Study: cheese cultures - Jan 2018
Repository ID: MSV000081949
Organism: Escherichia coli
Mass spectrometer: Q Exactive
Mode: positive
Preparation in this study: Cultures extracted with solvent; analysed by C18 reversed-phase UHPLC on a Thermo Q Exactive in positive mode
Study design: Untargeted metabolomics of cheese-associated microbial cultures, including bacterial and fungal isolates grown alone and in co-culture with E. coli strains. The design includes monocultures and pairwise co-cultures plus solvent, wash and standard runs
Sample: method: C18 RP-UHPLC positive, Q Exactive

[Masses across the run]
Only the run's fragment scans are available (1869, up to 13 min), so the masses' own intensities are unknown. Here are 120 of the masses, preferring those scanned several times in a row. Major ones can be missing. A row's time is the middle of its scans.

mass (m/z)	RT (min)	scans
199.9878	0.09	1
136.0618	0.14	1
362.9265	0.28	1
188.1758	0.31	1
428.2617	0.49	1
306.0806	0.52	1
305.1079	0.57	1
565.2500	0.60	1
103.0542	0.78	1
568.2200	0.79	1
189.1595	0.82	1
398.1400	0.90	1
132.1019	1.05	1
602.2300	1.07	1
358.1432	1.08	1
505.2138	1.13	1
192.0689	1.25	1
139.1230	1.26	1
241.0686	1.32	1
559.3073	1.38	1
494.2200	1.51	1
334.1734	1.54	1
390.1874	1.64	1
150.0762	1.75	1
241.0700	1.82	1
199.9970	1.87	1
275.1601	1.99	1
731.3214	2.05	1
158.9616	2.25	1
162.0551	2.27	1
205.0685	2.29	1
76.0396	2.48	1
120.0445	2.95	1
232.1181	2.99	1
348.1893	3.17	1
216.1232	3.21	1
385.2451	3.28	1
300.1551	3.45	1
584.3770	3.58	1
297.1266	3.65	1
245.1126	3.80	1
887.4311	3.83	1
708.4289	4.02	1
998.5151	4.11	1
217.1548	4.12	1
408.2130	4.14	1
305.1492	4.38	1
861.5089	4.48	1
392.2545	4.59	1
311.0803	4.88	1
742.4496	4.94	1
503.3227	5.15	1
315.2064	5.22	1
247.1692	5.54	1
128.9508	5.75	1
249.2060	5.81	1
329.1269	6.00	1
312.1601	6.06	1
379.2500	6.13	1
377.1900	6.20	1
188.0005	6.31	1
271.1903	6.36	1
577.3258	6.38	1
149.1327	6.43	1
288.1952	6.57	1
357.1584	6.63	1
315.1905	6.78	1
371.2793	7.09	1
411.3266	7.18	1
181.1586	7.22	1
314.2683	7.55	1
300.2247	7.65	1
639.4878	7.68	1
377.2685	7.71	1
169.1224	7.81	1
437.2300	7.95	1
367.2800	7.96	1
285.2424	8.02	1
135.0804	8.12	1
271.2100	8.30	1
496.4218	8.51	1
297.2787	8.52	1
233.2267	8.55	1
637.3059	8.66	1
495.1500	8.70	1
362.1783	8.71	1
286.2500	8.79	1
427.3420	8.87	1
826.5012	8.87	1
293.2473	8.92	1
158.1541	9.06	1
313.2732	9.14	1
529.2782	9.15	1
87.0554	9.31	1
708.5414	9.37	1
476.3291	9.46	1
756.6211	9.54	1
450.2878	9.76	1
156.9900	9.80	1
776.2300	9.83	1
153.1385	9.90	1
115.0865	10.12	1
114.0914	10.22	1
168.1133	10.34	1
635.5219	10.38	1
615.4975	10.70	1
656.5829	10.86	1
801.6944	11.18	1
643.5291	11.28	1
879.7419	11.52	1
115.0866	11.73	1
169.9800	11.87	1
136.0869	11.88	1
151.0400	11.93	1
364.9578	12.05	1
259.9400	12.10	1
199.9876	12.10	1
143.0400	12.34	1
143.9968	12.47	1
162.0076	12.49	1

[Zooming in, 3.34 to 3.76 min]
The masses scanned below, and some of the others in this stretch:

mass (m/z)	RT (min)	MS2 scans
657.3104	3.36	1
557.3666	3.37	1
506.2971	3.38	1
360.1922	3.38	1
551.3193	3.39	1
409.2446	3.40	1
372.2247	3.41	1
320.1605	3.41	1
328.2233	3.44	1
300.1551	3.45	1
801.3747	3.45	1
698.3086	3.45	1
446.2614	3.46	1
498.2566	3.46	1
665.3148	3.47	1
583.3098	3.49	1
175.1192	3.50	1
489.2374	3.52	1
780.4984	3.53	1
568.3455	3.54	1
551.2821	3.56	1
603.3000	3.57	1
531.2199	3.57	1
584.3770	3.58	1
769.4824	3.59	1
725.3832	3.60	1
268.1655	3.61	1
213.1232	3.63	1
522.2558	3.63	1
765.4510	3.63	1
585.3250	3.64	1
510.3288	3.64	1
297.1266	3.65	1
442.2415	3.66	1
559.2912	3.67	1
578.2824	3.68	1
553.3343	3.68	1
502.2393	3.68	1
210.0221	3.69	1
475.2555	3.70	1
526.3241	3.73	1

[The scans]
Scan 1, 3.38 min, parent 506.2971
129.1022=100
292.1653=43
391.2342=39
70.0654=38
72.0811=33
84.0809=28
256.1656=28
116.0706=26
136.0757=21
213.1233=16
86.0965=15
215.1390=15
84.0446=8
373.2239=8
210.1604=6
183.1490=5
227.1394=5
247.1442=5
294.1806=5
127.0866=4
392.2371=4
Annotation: Likely formula C25H39N5O6 ([M+H]+, ion C25H40N5O6+). Confidence 1.00.
Possible structures for C25H39N5O6 [M+H]+ (probability): 20% CC(C)C(NC(=O)C(CCCCN)NC(=O)C(N)Cc1ccc(O)cc1)C(=O)N1CCCC1C(=O)O (in silico); 80% not listed
Peaks: m/z 391.2342 C20H31N4O4+ (loss of C5H9NO2); m/z 373.2239 C20H29N4O3+ (loss of C5H11NO3); m/z 294.1806 C15H24N3O3+; m/z 292.1653 C15H22N3O3+; m/z 256.1656 C12H22N3O3+; m/z 247.1442 C14H19N2O2+; m/z 227.1394 C11H19N2O3+; m/z 215.1390 C10H19N2O3+; m/z 213.1233 C10H17N2O3+; m/z 210.1604 C11H20N3O+; m/z 183.1490 C10H19N2O+; m/z 136.0757 C8H10NO+; m/z 129.1022 C6H13N2O+; m/z 127.0866 C6H11N2O+; m/z 116.0706 C5H10NO2+; m/z 86.0965 C5H12N+; m/z 84.0809 C5H10N+; m/z 84.0446 C4H6NO+; m/z 72.0811 C4H10N+; m/z 70.0654 C4H8N+

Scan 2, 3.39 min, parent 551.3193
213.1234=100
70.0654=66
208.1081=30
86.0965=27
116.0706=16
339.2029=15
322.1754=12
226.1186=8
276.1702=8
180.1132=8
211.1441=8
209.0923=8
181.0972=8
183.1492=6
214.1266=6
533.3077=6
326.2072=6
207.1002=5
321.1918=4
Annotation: Likely formula C26H42N6O7 ([M+H]+, ion C26H43N6O7+). Confidence 0.99. Class: Polypeptides.
Possible structures for C26H42N6O7 [M+H]+ (probability): 8% CC(C)CC(NC(=O)C1CCCN1C(=O)C(N)CCC(N)=O)C(=O)N1CCCC1C(=O)N1CCCC1C(=O)O (in silico); 3% CCC(C)C(NC(=O)C(CCC(N)=O)NC(=O)C1CCCN1)C(=O)N1CCCC1C(=O)N1CCCC1C(=O)O (in silico); 3% CCC(C)C(NC(=O)C1CCCN1C(=O)C(N)CCC(N)=O)C(=O)N1CCCC1C(=O)N1CCCC1C(=O)O (in silico); 86% not listed
Peaks: m/z 533.3077 C26H41N6O6+ (loss of H2O); m/z 339.2029 C16H27N4O4+; m/z 326.2072 C16H28N3O4+; m/z 322.1754 C16H24N3O4+; m/z 276.1702 C15H22N3O2+; m/z 226.1186 C10H16N3O3+; m/z 213.1234 C10H17N2O3+; m/z 211.1441 C11H19N2O2+; m/z 209.0923 C10H13N2O3+; m/z 208.1081 C10H14N3O2+; m/z 183.1492 C10H19N2O+; m/z 181.0972 C9H13N2O2+; m/z 180.1132 C9H14N3O+; m/z 116.0706 C5H10NO2+; m/z 86.0965 C5H12N+; m/z 70.0654 C4H8N+

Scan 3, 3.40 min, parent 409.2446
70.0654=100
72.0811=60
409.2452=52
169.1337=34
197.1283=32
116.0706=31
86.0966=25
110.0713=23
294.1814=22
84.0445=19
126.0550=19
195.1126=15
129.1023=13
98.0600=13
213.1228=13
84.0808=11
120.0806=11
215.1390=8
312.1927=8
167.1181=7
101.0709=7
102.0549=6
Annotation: Likely formula C20H32N4O5 ([M+H]+, ion C20H33N4O5+). Confidence 1.00.
Peaks: m/z 409.2452 C20H33N4O5+ (precursor); m/z 312.1927 C15H26N3O4+ (loss of C5H7NO); m/z 294.1814 C15H24N3O3+ (loss of C5H9NO2); m/z 215.1390 C10H19N2O3+ (loss of C10H14N2O2); m/z 213.1228 C10H17N2O3+ (loss of C10H16N2O2); m/z 197.1283 C10H17N2O2+; m/z 195.1126 C10H15N2O2+; m/z 169.1337 C9H17N2O+; m/z 167.1181 C9H15N2O+; m/z 129.1023 C6H13N2O+; m/z 126.0550 C6H8NO2+; m/z 120.0806 C8H10N+; m/z 116.0706 C5H10NO2+; m/z 110.0713 C5H8N3+; m/z 102.0549 C4H8NO2+; m/z 101.0709 C4H9N2O+; m/z 98.0600 C5H8NO+; m/z 86.0966 C5H12N+; m/z 84.0808 C5H10N+; m/z 84.0445 C4H6NO+; m/z 72.0811 C4H10N+; m/z 70.0654 C4H8N+

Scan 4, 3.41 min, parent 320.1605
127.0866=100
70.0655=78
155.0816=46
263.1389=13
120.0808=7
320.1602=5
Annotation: The ion is C16H22N3O4+. Confidence 1.00.
Peaks: m/z 320.1602 C16H22N3O4+ (precursor); m/z 263.1389 C14H19N2O3+ (loss of C2H3NO); m/z 155.0816 C7H11N2O2+ (loss of C9H11NO2); m/z 127.0866 C6H11N2O+ (loss of C10H11NO3); m/z 120.0808 C8H10N+; m/z 70.0655 C4H8N+

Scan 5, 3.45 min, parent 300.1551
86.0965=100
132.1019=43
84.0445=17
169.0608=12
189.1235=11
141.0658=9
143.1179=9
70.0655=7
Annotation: Likely formula C13H21N3O5 ([M+H]+, ion C13H22N3O5+). Confidence 0.88. Class: Carboxylic acids and derivatives.
Possible structures for C13H21N3O5 [M+H]+ (probability): 15% CC(C)CC(NC(=O)CNC(=O)C1CCC(=O)N1)C(=O)O (in silico); 85% not listed
Peaks: m/z 189.1235 C8H17N2O3+ (loss of C5H5NO2); m/z 169.0608 C7H9N2O3+ (loss of C6H13NO2); m/z 143.1179 C7H15N2O+ (loss of C6H7NO4); m/z 141.0658 C6H9N2O2+ (loss of C7H13NO3); m/z 132.1019 C6H14NO2+ (loss of C7H8N2O3); m/z 86.0965 C5H12N+; m/z 84.0445 C4H6NO+; m/z 70.0655 C4H8N+

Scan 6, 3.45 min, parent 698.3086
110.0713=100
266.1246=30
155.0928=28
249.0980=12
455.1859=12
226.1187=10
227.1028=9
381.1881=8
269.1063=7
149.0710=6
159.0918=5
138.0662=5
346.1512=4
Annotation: Likely formula C32H43N9O7S ([M+H]+, ion C32H44N9O7S+). Confidence 0.98. Class: Carboxylic acids and derivatives.
Possible structures for C32H43N9O7S [M+H]+ (probability): 22% CSCCC(NC(=O)C(N)Cc1c[nH]c2ccccc12)C(=O)NC(Cc1cnc[nH]1)C(=O)NC(CCC(N)=O)C(=O)N1CCCC1C(=O)O (in silico); 78% not listed
Peaks: m/z 159.0918 C10H11N2+; m/z 155.0928 C6H11N4O+; m/z 149.0710 C8H9N2O+; m/z 138.0662 C6H8N3O+; m/z 110.0713 C5H8N3+

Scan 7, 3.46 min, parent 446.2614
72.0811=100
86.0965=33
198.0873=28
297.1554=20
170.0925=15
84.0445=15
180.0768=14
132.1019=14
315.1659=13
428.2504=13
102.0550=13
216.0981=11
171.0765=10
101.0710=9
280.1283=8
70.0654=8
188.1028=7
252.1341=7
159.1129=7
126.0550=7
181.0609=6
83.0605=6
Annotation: Likely formula C19H35N5O7 ([M+H]+, ion C19H36N5O7+). Confidence 0.99.
Peaks: m/z 428.2504 C19H34N5O6+ (loss of H2O); m/z 315.1659 C13H23N4O5+ (loss of C6H13NO2); m/z 297.1554 C13H21N4O4+ (loss of C6H15NO3); m/z 252.1341 C12H18N3O3+ (loss of C7H18N2O4); m/z 216.0981 C8H14N3O4+; m/z 198.0873 C8H12N3O3+; m/z 188.1028 C7H14N3O3+; m/z 181.0609 C8H9N2O3+; m/z 180.0768 C8H10N3O2+; m/z 171.0765 C7H11N2O3+; m/z 170.0925 C7H12N3O2+; m/z 159.1129 C7H15N2O2+; m/z 132.1019 C6H14NO2+; m/z 126.0550 C6H8NO2+; m/z 102.0550 C4H8NO2+; m/z 101.0710 C4H9N2O+; m/z 86.0965 C5H12N+; m/z 84.0445 C4H6NO+; m/z 83.0605 C4H7N2+; m/z 72.0811 C4H10N+; m/z 70.0654 C4H8N+

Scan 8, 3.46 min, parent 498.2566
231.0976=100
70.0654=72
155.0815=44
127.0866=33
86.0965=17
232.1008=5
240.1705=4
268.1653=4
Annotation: The ion is C22H36N5O8+. Confidence 0.97. Class: Polypeptides.
Peaks: m/z 268.1653 C13H22N3O3+; m/z 240.1705 C12H22N3O2+; m/z 231.0976 C9H15N2O5+; m/z 155.0815 C7H11N2O2+; m/z 127.0866 C6H11N2O+; m/z 86.0965 C5H12N+; m/z 70.0654 C4H8N+

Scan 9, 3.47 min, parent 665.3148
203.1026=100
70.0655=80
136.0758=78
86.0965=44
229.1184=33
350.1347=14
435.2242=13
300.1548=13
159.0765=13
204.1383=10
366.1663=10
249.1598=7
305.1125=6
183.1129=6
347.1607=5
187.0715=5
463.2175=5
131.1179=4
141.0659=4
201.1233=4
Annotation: Likely formula C30H44N6O11 ([M+H]+, ion C30H45N6O11+). Confidence 0.97. Class: Polypeptides.
Possible structures for C30H44N6O11 [M+H]+ (probability): 14% CC(C)CC(N)C(=O)NC(CC(=O)O)C(=O)NC(C)C(=O)NC(Cc1ccc(O)cc1)C(=O)N1CCCC1C(=O)NC(CO)C(=O)O (in silico); 86% not listed
Peaks: m/z 366.1663 C17H24N3O6+; m/z 350.1347 C16H20N3O6+; m/z 305.1125 C15H17N2O5+; m/z 300.1548 C13H22N3O5+; m/z 249.1598 C14H21N2O2+; m/z 229.1184 C10H17N2O4+; m/z 204.1383 C13H18NO+; m/z 203.1026 C8H15N2O4+; m/z 201.1233 C9H17N2O3+; m/z 187.0715 C7H11N2O4+; m/z 183.1129 C9H15N2O2+; m/z 159.0765 C6H11N2O3+; m/z 141.0659 C6H9N2O2+; m/z 136.0758 C8H10NO+; m/z 131.1179 C6H15N2O+; m/z 86.0965 C5H12N+; m/z 70.0655 C4H8N+

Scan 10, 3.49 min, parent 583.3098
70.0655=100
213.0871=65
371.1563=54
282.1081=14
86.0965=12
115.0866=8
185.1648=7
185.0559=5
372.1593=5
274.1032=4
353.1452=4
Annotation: Fragments with one fitting formula: 115.0866 C5H11N2O+, 86.0965 C5H12N+, 70.0655 C4H8N+. No confident formula. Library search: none.

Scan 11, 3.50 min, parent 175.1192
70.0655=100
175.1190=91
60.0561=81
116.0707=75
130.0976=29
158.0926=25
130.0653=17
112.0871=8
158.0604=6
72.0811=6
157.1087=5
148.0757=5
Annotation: C6H14N4O2, seen as [M+H]+. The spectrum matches Arginine, N=C(N)NCCCC(N)C(=O)O (MSI level 2).
Peaks: m/z 175.1190 C6H15N4O2+ (precursor); m/z 158.0926 C6H12N3O2+ (loss of NH3); m/z 157.1087 C6H13N4O+ (loss of H2O); m/z 130.0976 C5H12N3O+ (loss of CH3NO); m/z 116.0707 C5H10NO2+ (piece *CCCC(N)C(=O)O); m/z 112.0871 C5H10N3+ (loss of CH5NO2); m/z 72.0811 C4H10N+ (loss of C2H5N3O2); m/z 70.0655 C4H8N+ (loss of C2H7N3O2)

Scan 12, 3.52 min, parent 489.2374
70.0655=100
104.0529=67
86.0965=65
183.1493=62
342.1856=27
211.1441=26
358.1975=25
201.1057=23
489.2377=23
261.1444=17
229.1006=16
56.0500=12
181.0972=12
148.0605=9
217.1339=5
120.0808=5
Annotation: Likely formula C21H36N4O7S ([M+H]+, ion C21H37N4O7S+). Confidence 0.95.
Possible structures for C21H36N4O7S [M+H]+ (probability): 15% CCC(C)C(NC(=O)C1CCCN1C(=O)C(N)CCSC)C(=O)NC(CCC(=O)O)C(=O)O (in silico); 85% not listed
Peaks: m/z 489.2377 C21H37N4O7S+ (precursor); m/z 358.1975 C16H28N3O6+ (loss of C5H9NOS); m/z 342.1856 C16H28N3O3S+ (loss of C5H9NO4); m/z 261.1444 C11H21N2O5+; m/z 217.1339 C13H17N2O+; m/z 211.1441 C11H19N2O2+; m/z 201.1057 C9H17N2OS+; m/z 183.1493 C10H19N2O+; m/z 181.0972 C9H13N2O2+; m/z 148.0605 C5H10NO4+; m/z 120.0808 C8H10N+; m/z 104.0529 C4H10NS+; m/z 86.0965 C5H12N+; m/z 70.0655 C4H8N+; m/z 56.0500 C3H6N+

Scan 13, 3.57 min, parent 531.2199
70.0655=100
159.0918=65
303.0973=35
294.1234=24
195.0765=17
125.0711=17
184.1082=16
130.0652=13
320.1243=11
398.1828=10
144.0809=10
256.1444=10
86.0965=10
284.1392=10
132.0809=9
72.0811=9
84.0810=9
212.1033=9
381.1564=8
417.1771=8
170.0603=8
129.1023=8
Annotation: Likely formula C24H30N6O8 ([M+H]+, ion C24H31N6O8+). Confidence 0.99.
Possible structures for C24H30N6O8 [M+H]+ (probability): 22% NC(=O)CC(N)C(=O)N1CCCC1C(=O)NC(Cc1c[nH]c2ccccc12)C(=O)NC(CC(=O)O)C(=O)O (in silico); 78% not listed
Peaks: m/z 417.1771 C20H25N4O6+ (loss of C4H6N2O2); m/z 381.1564 C20H21N4O4+ (loss of C4H10N2O4); m/z 320.1243 C15H18N3O5+; m/z 303.0973 C15H15N2O5+; m/z 294.1234 C17H16N3O2+; m/z 284.1392 C16H18N3O2+; m/z 256.1444 C15H18N3O+; m/z 212.1033 C9H14N3O3+; m/z 195.0765 C9H11N2O3+; m/z 184.1082 C8H14N3O2+; m/z 170.0603 C11H8NO+; m/z 159.0918 C10H11N2+; m/z 144.0809 C10H10N+; m/z 132.0809 C9H10N+; m/z 130.0652 C9H8N+; m/z 129.1023 C6H13N2O+; m/z 125.0711 C6H9N2O+; m/z 86.0965 C5H12N+; m/z 84.0810 C5H10N+; m/z 72.0811 C4H10N+; m/z 70.0655 C4H8N+

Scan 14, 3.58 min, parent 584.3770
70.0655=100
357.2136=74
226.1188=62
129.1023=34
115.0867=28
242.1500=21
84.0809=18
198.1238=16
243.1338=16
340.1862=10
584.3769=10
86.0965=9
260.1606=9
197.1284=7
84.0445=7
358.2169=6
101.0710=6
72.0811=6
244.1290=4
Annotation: Likely formula C27H49N7O7 ([M+H]+, ion C27H50N7O7+). Confidence 0.99.
Possible structures for C27H49N7O7 [M+H]+ (probability): 9% CC(C)CC(NC(=O)C(CCC(N)=O)NC(=O)C1CCCN1C(=O)C(NC(=O)C(N)CCCCN)C(C)C)C(=O)O (in silico); 3% CCC(C)C(NC(=O)C(CCC(N)=O)NC(=O)C1CCCN1C(=O)C(NC(=O)C(N)CCCCN)C(C)C)C(=O)O (in silico); 88% not listed
Peaks: m/z 584.3769 C27H50N7O7+ (precursor); m/z 357.2136 C16H29N4O5+; m/z 340.1862 C16H26N3O5+; m/z 260.1606 C11H22N3O4+; m/z 244.1290 C10H18N3O4+; m/z 243.1338 C11H19N2O4+; m/z 242.1500 C11H20N3O3+; m/z 226.1188 C10H16N3O3+; m/z 198.1238 C9H16N3O2+; m/z 197.1284 C10H17N2O2+; m/z 129.1023 C6H13N2O+; m/z 115.0867 C5H11N2O+; m/z 101.0710 C4H9N2O+; m/z 86.0965 C5H12N+; m/z 84.0809 C5H10N+; m/z 84.0445 C4H6NO+; m/z 72.0811 C4H10N+; m/z 70.0655 C4H8N+

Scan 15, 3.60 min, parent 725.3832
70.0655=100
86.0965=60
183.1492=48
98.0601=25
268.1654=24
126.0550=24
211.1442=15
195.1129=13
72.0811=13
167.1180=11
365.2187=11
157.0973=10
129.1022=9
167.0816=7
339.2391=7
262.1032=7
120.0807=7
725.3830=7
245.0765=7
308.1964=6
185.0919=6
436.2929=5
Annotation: Likely formula C32H52N8O11 ([M+H]+, ion C32H53N8O11+). Confidence 0.97. Class: Polypeptides.
Possible structures for C32H52N8O11 [M+H]+ (probability): 14% CCC(C)C(NC(=O)C1CCCN1C(=O)C1CCCN1)C(=O)NCC(=O)NC(C(=O)NC(CC(N)=O)C(=O)NC(CCC(=O)O)C(=O)O)C(C)C (in silico); 86% not listed
Peaks: m/z 725.3830 C32H53N8O11+ (precursor); m/z 436.2929 C22H38N5O4+; m/z 308.1964 C16H26N3O3+; m/z 268.1654 C13H22N3O3+; m/z 262.1032 C9H16N3O6+; m/z 245.0765 C9H13N2O6+; m/z 211.1442 C11H19N2O2+; m/z 195.1129 C10H15N2O2+; m/z 185.0919 C8H13N2O3+; m/z 183.1492 C10H19N2O+; m/z 167.1180 C9H15N2O+; m/z 167.0816 C8H11N2O2+; m/z 157.0973 C7H13N2O2+; m/z 129.1022 C6H13N2O+; m/z 126.0550 C6H8NO2+; m/z 120.0807 C8H10N+; m/z 98.0601 C5H8NO+; m/z 86.0965 C5H12N+; m/z 72.0811 C4H10N+; m/z 70.0655 C4H8N+

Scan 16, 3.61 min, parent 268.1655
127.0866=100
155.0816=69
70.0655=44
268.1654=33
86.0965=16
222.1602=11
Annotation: The ion is C13H22N3O3+. Confidence 0.99.
Peaks: m/z 268.1654 C13H22N3O3+ (precursor); m/z 222.1602 C12H20N3O+ (loss of CH2O2); m/z 155.0816 C7H11N2O2+ (loss of C6H11NO); m/z 127.0866 C6H11N2O+ (loss of C7H11NO2); m/z 86.0965 C5H12N+ (loss of C8H10N2O3); m/z 70.0655 C4H8N+ (loss of C9H14N2O3)

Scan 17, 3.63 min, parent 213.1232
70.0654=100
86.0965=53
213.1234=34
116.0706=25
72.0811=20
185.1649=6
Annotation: The ion is C10H17N2O3+. Confidence 1.00.
Peaks: m/z 213.1234 C10H17N2O3+ (precursor); m/z 116.0706 C5H10NO2+ (loss of C5H7NO); m/z 86.0965 C5H12N+ (loss of C5H5NO3); m/z 72.0811 C4H10N+ (loss of C6H7NO3); m/z 70.0654 C4H8N+ (loss of C6H9NO3)

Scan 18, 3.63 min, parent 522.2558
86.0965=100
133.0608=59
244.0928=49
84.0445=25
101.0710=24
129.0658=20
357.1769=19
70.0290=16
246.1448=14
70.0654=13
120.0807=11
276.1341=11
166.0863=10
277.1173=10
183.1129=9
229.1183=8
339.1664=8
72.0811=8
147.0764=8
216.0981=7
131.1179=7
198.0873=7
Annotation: Likely formula C24H35N5O8 ([M+H]+, ion C24H36N5O8+). Confidence 1.00.
Possible structures for C24H35N5O8 [M+H]+ (probability): 20% CCC(C)C(N)C(=O)NC(CC(=O)O)C(=O)NC(CCC(N)=O)C(=O)NC(Cc1ccccc1)C(=O)O (in silico); 80% not listed
Peaks: m/z 357.1769 C15H25N4O6+ (loss of C9H11NO2); m/z 339.1664 C15H23N4O5+ (loss of C9H13NO3); m/z 276.1341 C14H18N3O3+; m/z 246.1448 C10H20N3O4+; m/z 244.0928 C9H14N3O5+; m/z 229.1183 C10H17N2O4+; m/z 216.0981 C8H14N3O4+; m/z 198.0873 C8H12N3O3+; m/z 183.1129 C9H15N2O2+; m/z 166.0863 C9H12NO2+; m/z 147.0764 C5H11N2O3+; m/z 133.0608 C4H9N2O3+; m/z 131.1179 C6H15N2O+; m/z 129.0658 C5H9N2O2+; m/z 120.0807 C8H10N+; m/z 101.0710 C4H9N2O+; m/z 86.0965 C5H12N+; m/z 84.0445 C4H6NO+; m/z 72.0811 C4H10N+; m/z 70.0654 C4H8N+; m/z 70.0290 C3H4NO+

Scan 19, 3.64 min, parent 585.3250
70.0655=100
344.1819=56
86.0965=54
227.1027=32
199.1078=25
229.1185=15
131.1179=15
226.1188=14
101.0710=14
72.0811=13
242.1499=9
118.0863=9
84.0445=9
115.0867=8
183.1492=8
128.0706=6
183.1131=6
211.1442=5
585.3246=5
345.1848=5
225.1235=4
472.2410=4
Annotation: Likely formula C26H44N6O9 ([M+H]+, ion C26H45N6O9+). Confidence 0.97. Class: Carboxylic acids and derivatives.
Possible structures for C26H44N6O9 [M+H]+ (probability): 10% CC(C)CC(N)C(=O)NC(CCC(N)=O)C(=O)N1CCCC1C(=O)NC(CCC(=O)O)C(=O)NC(C(=O)O)C(C)C (in silico); 90% not listed
Peaks: m/z 585.3246 C26H45N6O9+ (precursor); m/z 472.2410 C20H34N5O8+ (loss of C6H11NO); m/z 344.1819 C15H26N3O6+; m/z 242.1499 C11H20N3O3+; m/z 229.1185 C10H17N2O4+; m/z 227.1027 C10H15N2O4+; m/z 226.1188 C10H16N3O3+; m/z 225.1235 C11H17N2O3+; m/z 211.1442 C11H19N2O2+; m/z 199.1078 C9H15N2O3+; m/z 183.1492 C10H19N2O+; m/z 183.1131 C9H15N2O2+; m/z 131.1179 C6H15N2O+; m/z 128.0706 C6H10NO2+; m/z 118.0863 C5H12NO2+; m/z 115.0867 C5H11N2O+; m/z 101.0710 C4H9N2O+; m/z 86.0965 C5H12N+; m/z 84.0445 C4H6NO+; m/z 72.0811 C4H10N+; m/z 70.0655 C4H8N+

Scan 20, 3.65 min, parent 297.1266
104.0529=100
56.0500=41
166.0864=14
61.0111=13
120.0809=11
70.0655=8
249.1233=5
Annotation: Neutral formula C14H20N2O3S ([M+H]+); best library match H-Met-Phe-OH, SMILES CSCCC(N)C(=O)NC(Cc1ccccc1)C(=O)O. Regioisomers cannot be ruled out by MS2. Class: Organic acids and derivatives / Carboxylic acids and derivatives.
Peaks: m/z 249.1233 C13H17N2O3+ (loss of CH4S); m/z 166.0864 C9H12NO2+ (piece *NC(Cc1ccccc1)C(=O)O); m/z 120.0809 C8H10N+ phenylalanine immonium; m/z 104.0529 C4H10NS+ (piece *C(N)CCSC); m/z 70.0655 C4H8N+; m/z 61.0111 C2H5S+; m/z 56.0500 C3H6N+

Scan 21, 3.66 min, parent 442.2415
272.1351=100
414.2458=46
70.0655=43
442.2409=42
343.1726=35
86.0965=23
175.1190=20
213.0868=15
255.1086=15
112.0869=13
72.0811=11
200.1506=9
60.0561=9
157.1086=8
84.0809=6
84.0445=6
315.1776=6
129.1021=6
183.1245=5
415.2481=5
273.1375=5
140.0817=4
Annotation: Neutral losses: CO to 414.2458. Fragments with one fitting formula: 157.1086 C6H13N4O+, 129.1021 C6H13N2O+, 112.0869 C5H10N3+, 86.0965 C5H12N+, 84.0809 C5H10N+, 84.0445 C4H6NO+, 72.0811 C4H10N+, 70.0655 C4H8N+. No confident formula. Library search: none.

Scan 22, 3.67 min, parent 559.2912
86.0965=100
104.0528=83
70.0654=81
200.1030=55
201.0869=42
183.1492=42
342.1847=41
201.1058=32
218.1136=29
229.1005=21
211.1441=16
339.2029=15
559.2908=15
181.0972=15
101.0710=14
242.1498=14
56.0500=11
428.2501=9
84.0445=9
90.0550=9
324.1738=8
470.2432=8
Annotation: Likely formula C24H42N6O7S ([M+H]+, ion C24H43N6O7S+). Confidence 0.98. Class: Polypeptides.
Possible structures for C24H42N6O7S [M+H]+ (probability): 29% CCC(C)C(NC(=O)C1CCCN1C(=O)C(N)CCSC)C(=O)NC(CCC(N)=O)C(=O)NC(C)C(=O)O; 5% CSCCC(N)C(=O)N1CCCC1C(=O)NC(CC(C)C)C(=O)NC(CCC(N)=O)C(=O)NC(C)C(=O)O (in silico); 66% not listed
Peaks: m/z 559.2908 C24H43N6O7S+ (precursor); m/z 470.2432 C21H36N5O5S+ (loss of C3H7NO2); m/z 428.2501 C19H34N5O6+ (loss of C5H9NOS); m/z 342.1847 C16H28N3O3S+; m/z 339.2029 C16H27N4O4+; m/z 324.1738 C16H26N3O2S+; m/z 242.1498 C11H20N3O3+; m/z 218.1136 C8H16N3O4+; m/z 211.1441 C11H19N2O2+; m/z 201.1058 C9H17N2OS+; m/z 201.0869 C8H13N2O4+; m/z 200.1030 C8H14N3O3+; m/z 183.1492 C10H19N2O+; m/z 181.0972 C9H13N2O2+; m/z 104.0528 C4H10NS+; m/z 101.0710 C4H9N2O+; m/z 90.0550 C3H8NO2+; m/z 86.0965 C5H12N+; m/z 84.0445 C4H6NO+; m/z 70.0654 C4H8N+; m/z 56.0500 C3H6N+

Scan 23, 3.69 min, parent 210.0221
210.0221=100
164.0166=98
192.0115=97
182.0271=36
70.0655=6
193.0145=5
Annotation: Likely formula C9H7NO3S ([M+H]+, ion C9H8NO3S+). Confidence 0.89.
Peaks: m/z 210.0221 C9H8NO3S+ (precursor); m/z 192.0115 C9H6NO2S+ (loss of H2O); m/z 182.0271 C8H8NO2S+ (loss of CO); m/z 164.0166 C8H6NOS+ (loss of CH2O2)

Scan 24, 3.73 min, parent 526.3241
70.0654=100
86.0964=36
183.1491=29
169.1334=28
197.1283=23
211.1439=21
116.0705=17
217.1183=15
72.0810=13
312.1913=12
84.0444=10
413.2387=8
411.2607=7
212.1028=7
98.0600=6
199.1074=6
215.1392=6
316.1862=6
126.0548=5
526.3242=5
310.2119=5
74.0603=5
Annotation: Likely formula C25H43N5O7 ([M+H]+, ion C25H44N5O7+). Confidence 0.97. Class: Polypeptides.
Peaks: m/z 526.3242 C25H44N5O7+ (precursor); m/z 413.2387 C19H33N4O6+ (loss of C6H11NO); m/z 411.2607 C20H35N4O5+ (loss of C5H9NO2); m/z 316.1862 C14H26N3O5+; m/z 312.1913 C15H26N3O4+; m/z 310.2119 C16H28N3O3+; m/z 217.1183 C9H17N2O4+; m/z 215.1392 C10H19N2O3+; m/z 212.1028 C9H14N3O3+; m/z 211.1439 C11H19N2O2+; m/z 199.1074 C9H15N2O3+; m/z 197.1283 C10H17N2O2+; m/z 183.1491 C10H19N2O+; m/z 169.1334 C9H17N2O+; m/z 126.0548 C6H8NO2+; m/z 116.0705 C5H10NO2+; m/z 98.0600 C5H8NO+; m/z 86.0964 C5H12N+; m/z 84.0444 C4H6NO+; m/z 74.0603 C3H8NO+; m/z 72.0810 C4H10N+; m/z 70.0654 C4H8N+

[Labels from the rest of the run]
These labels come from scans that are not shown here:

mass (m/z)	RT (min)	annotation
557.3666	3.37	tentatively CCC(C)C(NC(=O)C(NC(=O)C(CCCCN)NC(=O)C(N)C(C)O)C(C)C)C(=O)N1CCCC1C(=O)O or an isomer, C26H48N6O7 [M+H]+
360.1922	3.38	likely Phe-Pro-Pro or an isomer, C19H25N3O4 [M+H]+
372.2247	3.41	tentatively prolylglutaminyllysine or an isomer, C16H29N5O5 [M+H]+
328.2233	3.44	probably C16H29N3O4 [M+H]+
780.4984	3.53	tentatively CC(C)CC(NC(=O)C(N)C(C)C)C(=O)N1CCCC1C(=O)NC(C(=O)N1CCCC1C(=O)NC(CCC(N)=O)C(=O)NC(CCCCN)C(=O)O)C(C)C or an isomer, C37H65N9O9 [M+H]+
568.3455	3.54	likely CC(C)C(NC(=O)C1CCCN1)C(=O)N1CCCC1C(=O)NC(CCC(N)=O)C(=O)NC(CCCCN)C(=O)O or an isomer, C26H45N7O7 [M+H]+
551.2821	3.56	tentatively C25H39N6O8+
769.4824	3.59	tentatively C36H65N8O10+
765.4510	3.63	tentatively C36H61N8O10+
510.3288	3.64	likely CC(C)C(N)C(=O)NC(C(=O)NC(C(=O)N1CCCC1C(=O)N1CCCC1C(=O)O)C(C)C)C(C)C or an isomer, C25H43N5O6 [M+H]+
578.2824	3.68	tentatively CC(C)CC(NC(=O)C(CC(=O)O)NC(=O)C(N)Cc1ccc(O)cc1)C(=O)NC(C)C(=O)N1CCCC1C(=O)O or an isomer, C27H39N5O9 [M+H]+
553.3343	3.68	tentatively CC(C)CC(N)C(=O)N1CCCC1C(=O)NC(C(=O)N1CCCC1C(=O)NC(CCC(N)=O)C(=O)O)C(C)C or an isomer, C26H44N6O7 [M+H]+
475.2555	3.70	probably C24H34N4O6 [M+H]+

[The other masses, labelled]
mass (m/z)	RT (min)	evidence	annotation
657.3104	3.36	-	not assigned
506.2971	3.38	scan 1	probably C25H39N5O6 [M+H]+
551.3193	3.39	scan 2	probably C26H42N6O7 [M+H]+
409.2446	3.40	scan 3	probably C20H32N4O5 [M+H]+
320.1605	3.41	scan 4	C16H22N3O4+
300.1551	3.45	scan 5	probably C13H21N3O5 [M+H]+
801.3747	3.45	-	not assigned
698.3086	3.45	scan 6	probably C32H43N9O7S [M+H]+
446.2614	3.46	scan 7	probably C19H35N5O7 [M+H]+
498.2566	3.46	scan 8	C22H36N5O8+
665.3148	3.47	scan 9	probably C30H44N6O11 [M+H]+
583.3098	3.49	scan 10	not assigned
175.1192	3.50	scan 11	putatively Arginine, C6H14N4O2 [M+H]+
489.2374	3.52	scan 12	probably C21H36N4O7S [M+H]+
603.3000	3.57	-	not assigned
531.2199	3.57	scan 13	probably C24H30N6O8 [M+H]+
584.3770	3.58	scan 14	probably C27H49N7O7 [M+H]+
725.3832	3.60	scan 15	probably C32H52N8O11 [M+H]+
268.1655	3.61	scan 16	C13H22N3O3+
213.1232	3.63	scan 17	C10H17N2O3+
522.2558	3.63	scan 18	probably C24H35N5O8 [M+H]+
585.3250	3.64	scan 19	probably C26H44N6O9 [M+H]+
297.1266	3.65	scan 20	putatively H-Met-Phe-OH, C14H20N2O3S [M+H]+
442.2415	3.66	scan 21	not assigned
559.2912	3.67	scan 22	probably C24H42N6O7S [M+H]+
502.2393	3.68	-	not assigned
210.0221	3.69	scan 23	probably C9H7NO3S [M+H]+
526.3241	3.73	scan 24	probably C25H43N5O7 [M+H]+